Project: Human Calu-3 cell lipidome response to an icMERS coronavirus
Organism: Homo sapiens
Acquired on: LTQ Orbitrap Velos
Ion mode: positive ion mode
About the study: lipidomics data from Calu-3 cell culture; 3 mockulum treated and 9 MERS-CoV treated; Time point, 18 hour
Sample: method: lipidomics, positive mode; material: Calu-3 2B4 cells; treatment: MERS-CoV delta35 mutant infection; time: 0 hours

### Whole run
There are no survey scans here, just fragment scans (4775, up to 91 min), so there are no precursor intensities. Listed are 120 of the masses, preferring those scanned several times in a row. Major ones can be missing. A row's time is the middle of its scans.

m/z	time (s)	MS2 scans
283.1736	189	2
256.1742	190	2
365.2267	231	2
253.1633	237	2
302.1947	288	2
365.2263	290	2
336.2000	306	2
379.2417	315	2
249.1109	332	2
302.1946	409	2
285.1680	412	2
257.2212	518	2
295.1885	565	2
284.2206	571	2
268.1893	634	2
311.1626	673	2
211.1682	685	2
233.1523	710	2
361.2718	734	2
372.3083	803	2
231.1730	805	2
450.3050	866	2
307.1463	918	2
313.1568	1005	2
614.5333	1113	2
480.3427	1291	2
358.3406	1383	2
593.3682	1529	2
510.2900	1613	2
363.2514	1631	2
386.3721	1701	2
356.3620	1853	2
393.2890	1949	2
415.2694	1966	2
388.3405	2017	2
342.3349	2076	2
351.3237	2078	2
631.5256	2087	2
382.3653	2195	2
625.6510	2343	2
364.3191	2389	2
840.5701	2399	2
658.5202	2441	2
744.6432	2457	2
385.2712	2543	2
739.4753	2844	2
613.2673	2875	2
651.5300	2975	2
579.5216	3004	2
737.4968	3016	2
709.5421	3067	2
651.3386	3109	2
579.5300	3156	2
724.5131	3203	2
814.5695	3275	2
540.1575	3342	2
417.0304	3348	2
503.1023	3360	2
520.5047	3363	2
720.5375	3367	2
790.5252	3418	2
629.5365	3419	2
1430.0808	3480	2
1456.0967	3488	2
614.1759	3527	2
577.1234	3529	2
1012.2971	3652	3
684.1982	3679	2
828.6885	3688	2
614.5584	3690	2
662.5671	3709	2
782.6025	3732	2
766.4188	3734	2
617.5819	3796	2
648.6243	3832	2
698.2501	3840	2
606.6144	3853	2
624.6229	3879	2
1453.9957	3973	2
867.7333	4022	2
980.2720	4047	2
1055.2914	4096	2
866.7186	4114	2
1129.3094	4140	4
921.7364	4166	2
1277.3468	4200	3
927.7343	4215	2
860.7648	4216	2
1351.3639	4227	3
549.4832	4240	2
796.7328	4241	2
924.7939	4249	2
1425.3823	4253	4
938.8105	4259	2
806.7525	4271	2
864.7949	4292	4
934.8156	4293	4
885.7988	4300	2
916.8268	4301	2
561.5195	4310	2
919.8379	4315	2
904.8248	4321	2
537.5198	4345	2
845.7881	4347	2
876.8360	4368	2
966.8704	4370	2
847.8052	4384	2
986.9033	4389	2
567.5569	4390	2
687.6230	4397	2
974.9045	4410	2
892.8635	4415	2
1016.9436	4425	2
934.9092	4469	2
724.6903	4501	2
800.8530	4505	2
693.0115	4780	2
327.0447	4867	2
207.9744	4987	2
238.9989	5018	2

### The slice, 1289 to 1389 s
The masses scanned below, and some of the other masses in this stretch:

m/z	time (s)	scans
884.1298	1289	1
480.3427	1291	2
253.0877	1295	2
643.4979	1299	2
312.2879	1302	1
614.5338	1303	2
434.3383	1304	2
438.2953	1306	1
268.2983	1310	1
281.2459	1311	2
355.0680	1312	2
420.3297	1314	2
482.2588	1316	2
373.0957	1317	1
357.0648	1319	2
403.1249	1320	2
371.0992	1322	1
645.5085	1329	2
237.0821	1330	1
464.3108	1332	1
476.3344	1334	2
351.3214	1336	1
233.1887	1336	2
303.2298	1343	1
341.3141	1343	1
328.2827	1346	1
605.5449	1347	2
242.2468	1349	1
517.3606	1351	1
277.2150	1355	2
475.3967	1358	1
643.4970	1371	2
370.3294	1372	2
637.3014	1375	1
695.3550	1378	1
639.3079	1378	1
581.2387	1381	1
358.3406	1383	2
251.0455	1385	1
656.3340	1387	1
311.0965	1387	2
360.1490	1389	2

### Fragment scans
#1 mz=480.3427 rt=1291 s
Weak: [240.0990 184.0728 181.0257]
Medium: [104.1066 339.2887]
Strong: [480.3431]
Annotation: C24H51NO6P+; most likely C24H50NO6P as [M+H]+. No structure assigned.
Fragment ions:
  104.1066 C5H14NO+
  181.0257 C5H10O5P+
  184.0728 C5H15NO4P+
  240.0990 C8H19NO5P+
  339.2887 C21H39O3+
  480.3431 C24H51NO6P+ precursor

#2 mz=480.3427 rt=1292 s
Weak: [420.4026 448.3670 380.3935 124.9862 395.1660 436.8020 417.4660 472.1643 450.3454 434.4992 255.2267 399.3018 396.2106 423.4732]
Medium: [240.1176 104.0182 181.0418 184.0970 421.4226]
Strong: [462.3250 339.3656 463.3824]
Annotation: Ion formula C24H51NO6P+; adduct and structure open. This scan alone may not settle the call.

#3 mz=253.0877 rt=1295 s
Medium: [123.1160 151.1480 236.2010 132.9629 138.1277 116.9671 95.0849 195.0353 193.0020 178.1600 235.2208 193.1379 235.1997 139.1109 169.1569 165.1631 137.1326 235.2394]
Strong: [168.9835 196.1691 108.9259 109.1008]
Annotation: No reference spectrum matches. No formula scored well. Fragments with one fitting formula: 123.1160 C9H15+, 109.1008 C8H13+, 95.0849 C7H11+.

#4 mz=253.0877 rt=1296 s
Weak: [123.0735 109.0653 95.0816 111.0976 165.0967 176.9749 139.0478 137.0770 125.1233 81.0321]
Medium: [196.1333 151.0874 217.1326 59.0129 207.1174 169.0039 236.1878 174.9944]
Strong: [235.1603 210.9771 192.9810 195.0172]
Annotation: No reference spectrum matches. No formula scored well. Fragments with one fitting formula: 59.0129 C2H3O2+.

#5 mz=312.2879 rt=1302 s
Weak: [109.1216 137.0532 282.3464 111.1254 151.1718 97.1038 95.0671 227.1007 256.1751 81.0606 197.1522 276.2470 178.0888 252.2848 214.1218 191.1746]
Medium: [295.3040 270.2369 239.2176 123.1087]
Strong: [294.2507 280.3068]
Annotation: Ion formula probably C19H38NO2+. Much of the strong signal is not assigned to this ion.

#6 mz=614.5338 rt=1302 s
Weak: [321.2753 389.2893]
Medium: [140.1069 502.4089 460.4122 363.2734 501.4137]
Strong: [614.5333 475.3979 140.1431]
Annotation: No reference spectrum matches. Tentative formulas, best first: C36H72NO6+, score 0.43. Fragments with one fitting formula: 140.1431 C9H18N+, 140.1069 C8H14NO+.

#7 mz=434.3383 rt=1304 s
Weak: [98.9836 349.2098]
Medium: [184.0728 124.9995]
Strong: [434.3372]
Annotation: C23H49NO4P+; most likely C23H48NO4P as [M+H]+. No structure assigned.
Fragment ions:
  98.9836 H4O4P+
  124.9995 C2H6O4P+
  184.0728 C5H15NO4P+
  434.3372 C23H49NO4P+ precursor

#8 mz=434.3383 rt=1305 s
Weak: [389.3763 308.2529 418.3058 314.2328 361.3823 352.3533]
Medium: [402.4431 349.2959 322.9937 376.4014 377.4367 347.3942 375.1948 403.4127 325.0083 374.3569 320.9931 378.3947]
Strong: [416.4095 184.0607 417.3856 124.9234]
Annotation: Ion formula C23H49NO4P+; adduct and structure open. This scan alone may not settle the call.

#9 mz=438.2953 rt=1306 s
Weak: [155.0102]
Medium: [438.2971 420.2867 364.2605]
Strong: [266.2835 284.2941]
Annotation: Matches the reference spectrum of LPE O-16:1: C21H44NO6P, ion [M+H]+.
Fragment ions:
  155.0102 C3H8O5P+
  266.2835 C18H36N+ loss of C3H9O6P
  284.2941 C18H38NO+ loss of C3H7O5P
  364.2605 C18H39NO4P+ loss of C3H6O2
  420.2867 C21H43NO5P+ loss of H2O
  438.2971 C21H45NO6P+ precursor

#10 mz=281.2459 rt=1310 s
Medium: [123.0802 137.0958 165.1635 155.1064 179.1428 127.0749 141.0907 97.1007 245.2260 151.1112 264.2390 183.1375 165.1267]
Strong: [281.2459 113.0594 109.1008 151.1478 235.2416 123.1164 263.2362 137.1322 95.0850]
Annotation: Ion formula C18H33O2+; adduct and structure open.
Fragment ions:
  95.0850 C7H11+ loss of C11H22O2
  97.1007 C7H13+ loss of C11H20O2
  109.1008 C8H13+ loss of C10H20O2
  113.0594 C6H9O2+ loss of C12H24
  123.0802 C8H11O+ loss of C10H22O
  123.1164 C9H15+ loss of C9H18O2
  127.0749 C7H11O2+ loss of C11H22
  137.0958 C9H13O+ loss of C9H20O
  137.1322 C10H17+ loss of C8H16O2
  141.0907 C8H13O2+ loss of C10H20
  151.1112 C10H15O+ loss of C8H18O
  151.1478 C11H19+ loss of C7H14O2
  155.1064 C9H15O2+ loss of C9H18
  165.1267 C11H17O+ loss of C7H16O
  165.1635 C12H21+ loss of C6H12O2
  179.1428 C12H19O+ loss of C6H14O
  183.1375 C11H19O2+ loss of C7H14
  235.2416 C17H31+ loss of CH2O2
  245.2260 C18H29+ loss of 2 H2O
  263.2362 C18H31O+ loss of H2O
  281.2459 C18H33O2+ precursor

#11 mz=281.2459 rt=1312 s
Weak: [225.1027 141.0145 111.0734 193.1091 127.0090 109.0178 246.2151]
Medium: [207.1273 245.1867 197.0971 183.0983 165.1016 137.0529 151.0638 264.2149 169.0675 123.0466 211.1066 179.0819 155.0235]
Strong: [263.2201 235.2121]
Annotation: Ion formula C18H33O2+; adduct and structure open. This scan alone may not settle the call. Much of the strong signal is not assigned to this ion.

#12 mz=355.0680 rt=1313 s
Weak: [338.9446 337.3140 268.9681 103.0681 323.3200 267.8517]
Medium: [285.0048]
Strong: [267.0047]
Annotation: Reads as siloxane background ion. This scan alone may not settle the call.

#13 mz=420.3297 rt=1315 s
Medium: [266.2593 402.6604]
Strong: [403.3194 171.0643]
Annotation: Ion formula probably C22H46NO6+. This scan alone may not settle the call. Much of the strong signal is not assigned to this ion.

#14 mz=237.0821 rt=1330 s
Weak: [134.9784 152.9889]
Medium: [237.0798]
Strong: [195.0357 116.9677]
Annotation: Reads as inorganic or metal-containing ion.

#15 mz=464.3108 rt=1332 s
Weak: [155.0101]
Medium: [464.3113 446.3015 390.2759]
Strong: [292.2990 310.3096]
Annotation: Lipid LPE O-18:2 (C23H46NO6P, [M+H]+); chains and positions are not fixed.
Fragment ions:
  292.2990 C20H38N+ loss of C3H9O6P
  310.3096 C20H40NO+ loss of C3H7O5P
  390.2759 C20H41NO4P+ loss of C3H6O2
  446.3015 C23H45NO5P+ loss of H2O
  464.3113 C23H47NO6P+ precursor

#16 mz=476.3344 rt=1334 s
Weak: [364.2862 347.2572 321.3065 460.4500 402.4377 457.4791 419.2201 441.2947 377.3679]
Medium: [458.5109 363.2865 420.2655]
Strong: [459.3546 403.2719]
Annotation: Ion formula probably C28H46NO5+. This scan alone may not settle the call. Much of the strong signal is not assigned to this ion.

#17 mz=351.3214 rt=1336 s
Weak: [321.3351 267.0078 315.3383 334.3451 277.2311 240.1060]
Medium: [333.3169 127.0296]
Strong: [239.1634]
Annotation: Ion formula probably C19H39N6+. This scan alone may not settle the call. Much of the strong signal is not assigned to this ion.

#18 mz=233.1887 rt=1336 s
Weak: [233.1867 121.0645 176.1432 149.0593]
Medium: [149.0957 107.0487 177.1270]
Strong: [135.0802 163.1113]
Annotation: Ion formula C16H25O+; adduct and structure open.
Fragment ions:
  107.0487 C7H7O+ loss of C9H18
  135.0802 C9H11O+ loss of C7H14
  149.0957 C10H13O+ loss of C6H12
  163.1113 C11H15O+ loss of C5H10
  177.1270 C12H17O+ loss of C4H8
  233.1867 C16H25O+ precursor

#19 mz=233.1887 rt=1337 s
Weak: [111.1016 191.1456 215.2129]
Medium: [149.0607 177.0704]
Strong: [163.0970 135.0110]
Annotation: Ion formula C16H25O+; adduct and structure open. This scan alone may not settle the call. Much of the strong signal is not assigned to this ion.

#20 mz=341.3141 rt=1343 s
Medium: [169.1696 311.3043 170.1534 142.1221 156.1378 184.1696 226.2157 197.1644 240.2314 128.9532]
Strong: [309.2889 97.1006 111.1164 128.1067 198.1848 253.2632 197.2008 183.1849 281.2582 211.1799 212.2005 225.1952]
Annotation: Ion formula probably C20H41N2O2+.
Fragment ions:
  97.1006 C7H13+
  111.1164 C8H15+
  128.1067 C7H14NO+
  142.1221 C8H16NO+ loss of C12H25NO
  156.1378 C9H18NO+ loss of C11H23NO
  169.1696 C10H21N2+ loss of C10H20O2
  170.1534 C10H20NO+ loss of C10H21NO
  183.1849 C11H23N2+ loss of C9H18O2
  184.1696 C11H22NO+ loss of C9H19NO
  197.1644 C11H21N2O+ loss of C9H20O
  197.2008 C12H25N2+ loss of C8H16O2
  198.1848 C12H24NO+ loss of C8H17NO
  211.1799 C12H23N2O+ loss of C8H18O
  212.2005 C13H26NO+ loss of C7H15NO
  225.1952 C13H25N2O+ loss of C7H16O
  226.2157 C14H28NO+ loss of C6H13NO
  240.2314 C15H30NO+ loss of C5H11NO
  253.2632 C16H33N2+ loss of C4H8O2
  281.2582 C17H33N2O+ loss of C3H8O
  309.2889 C19H37N2O+ loss of CH4O
  311.3043 C19H39N2O+ loss of CH2O

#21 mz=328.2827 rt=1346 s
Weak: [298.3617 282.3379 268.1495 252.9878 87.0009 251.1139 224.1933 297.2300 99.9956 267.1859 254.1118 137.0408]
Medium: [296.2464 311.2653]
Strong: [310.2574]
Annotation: Ion formula probably C19H38NO3+. Much of the strong signal is not assigned to this ion.

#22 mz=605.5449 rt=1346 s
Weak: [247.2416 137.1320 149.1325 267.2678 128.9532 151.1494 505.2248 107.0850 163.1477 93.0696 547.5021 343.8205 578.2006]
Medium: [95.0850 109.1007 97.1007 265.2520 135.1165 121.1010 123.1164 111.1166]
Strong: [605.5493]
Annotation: C39H73O4+; most likely C39H74O5 as [M+H-H2O]+. No structure assigned.
Fragment ions:
  93.0696 C7H9+
  95.0850 C7H11+
  97.1007 C7H13+
  107.0850 C8H11+
  109.1007 C8H13+
  111.1166 C8H15+
  121.1010 C9H13+
  123.1164 C9H15+
  135.1165 C10H15+
  137.1320 C10H17+
  149.1325 C11H17+
  163.1477 C12H19+
  247.2416 C18H31+
  265.2520 C18H33O+
  267.2678 C18H35O+
  605.5493 C39H73O4+ precursor

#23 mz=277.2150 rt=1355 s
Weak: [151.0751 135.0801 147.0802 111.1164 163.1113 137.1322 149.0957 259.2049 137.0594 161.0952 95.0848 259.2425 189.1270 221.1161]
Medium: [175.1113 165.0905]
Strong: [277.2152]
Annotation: Ion formula C18H29O2+; adduct and structure open.
Fragment ions:
  111.1164 C8H15+ loss of C10H14O2
  135.0801 C9H11O+ loss of C9H18O
  137.0594 C8H9O2+ loss of C10H20
  137.1322 C10H17+ loss of C8H12O2
  147.0802 C10H11O+ loss of C8H18O
  149.0957 C10H13O+ loss of C8H16O
  151.0751 C9H11O2+ loss of C9H18
  163.1113 C11H15O+ loss of C7H14O
  165.0905 C10H13O2+ loss of C8H16
  175.1113 C12H15O+ loss of C6H14O
  259.2049 C18H27O+ loss of H2O
  277.2152 C18H29O2+ precursor

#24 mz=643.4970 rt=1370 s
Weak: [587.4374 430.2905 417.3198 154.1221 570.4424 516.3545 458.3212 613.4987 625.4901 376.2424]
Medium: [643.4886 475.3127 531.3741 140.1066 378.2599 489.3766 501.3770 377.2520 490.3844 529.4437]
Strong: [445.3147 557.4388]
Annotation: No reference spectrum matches. Tentative formulas, best first: C34H67N4O7+, score 0.29. Fragments with one fitting formula: 140.1066 C8H14NO+.

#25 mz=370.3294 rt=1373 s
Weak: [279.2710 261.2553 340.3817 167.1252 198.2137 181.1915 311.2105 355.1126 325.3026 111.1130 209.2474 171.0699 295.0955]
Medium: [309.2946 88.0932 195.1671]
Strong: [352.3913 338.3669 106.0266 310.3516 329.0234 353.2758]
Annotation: Ion formula C22H44NO3+; adduct and structure open. This scan alone may not settle the call. Much of the strong signal is not assigned to this ion.

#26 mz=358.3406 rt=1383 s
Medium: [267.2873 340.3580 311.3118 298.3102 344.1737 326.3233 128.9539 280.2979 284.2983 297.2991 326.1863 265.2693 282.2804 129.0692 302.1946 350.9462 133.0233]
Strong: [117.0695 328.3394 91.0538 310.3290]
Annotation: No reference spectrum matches. No formula scored well. Fragments with one fitting formula: 129.0692 C10H9+, 117.0695 C9H9+, 91.0538 C7H7+. Commonly read as 91.0538 (benzyl or tropylium), though other structures fit.

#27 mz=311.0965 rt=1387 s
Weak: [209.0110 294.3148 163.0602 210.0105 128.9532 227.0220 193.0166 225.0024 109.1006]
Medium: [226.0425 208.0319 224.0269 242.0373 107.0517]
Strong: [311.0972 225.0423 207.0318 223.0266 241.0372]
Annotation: Reads as siloxane background ion.

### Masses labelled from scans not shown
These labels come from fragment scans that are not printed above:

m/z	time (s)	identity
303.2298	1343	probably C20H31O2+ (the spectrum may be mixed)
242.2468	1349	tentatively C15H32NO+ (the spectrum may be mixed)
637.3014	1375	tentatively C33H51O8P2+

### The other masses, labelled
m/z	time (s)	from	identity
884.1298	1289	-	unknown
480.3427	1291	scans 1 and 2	probably C24H50NO6P [M+H]+
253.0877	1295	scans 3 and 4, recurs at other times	unknown (perhaps background, or a peak's tail)
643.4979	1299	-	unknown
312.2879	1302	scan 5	tentatively C19H38NO2+ (the spectrum may be mixed)
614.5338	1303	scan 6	unknown
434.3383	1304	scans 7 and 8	probably C23H48NO4P [M+H]+
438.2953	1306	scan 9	putatively LPE O-16:1, C21H44NO6P [M+H]+
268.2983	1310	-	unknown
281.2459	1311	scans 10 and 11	C18H33O2+
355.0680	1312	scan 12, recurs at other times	probably a siloxane background ion (perhaps background, or a peak's tail)
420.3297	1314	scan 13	tentatively C22H46NO6+ (the spectrum may be mixed)
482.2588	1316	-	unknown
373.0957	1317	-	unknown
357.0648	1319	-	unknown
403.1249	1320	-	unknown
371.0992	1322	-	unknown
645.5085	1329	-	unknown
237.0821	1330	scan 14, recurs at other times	probably an inorganic or metal-containing ion (perhaps background, or a peak's tail)
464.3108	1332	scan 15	LPE O-18:2, C23H46NO6P [M+H]+
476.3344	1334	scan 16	tentatively C28H46NO5+ (the spectrum may be mixed)
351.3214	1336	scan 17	tentatively C19H39N6+ (the spectrum may be mixed)
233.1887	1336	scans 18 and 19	C16H25O+
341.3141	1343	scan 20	tentatively C20H41N2O2+
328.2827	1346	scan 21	tentatively C19H38NO3+ (the spectrum may be mixed)
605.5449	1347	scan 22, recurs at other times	probably C39H74O5 [M+H-H2O]+ (perhaps background, or a peak's tail)
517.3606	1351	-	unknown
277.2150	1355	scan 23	C18H29O2+
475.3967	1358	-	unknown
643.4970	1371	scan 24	unknown
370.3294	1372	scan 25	probably C22H44NO3+ (the spectrum may be mixed)
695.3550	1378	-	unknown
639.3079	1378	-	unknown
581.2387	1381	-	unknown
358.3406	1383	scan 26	unknown
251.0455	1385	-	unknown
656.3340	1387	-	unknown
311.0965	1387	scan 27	probably a siloxane background ion
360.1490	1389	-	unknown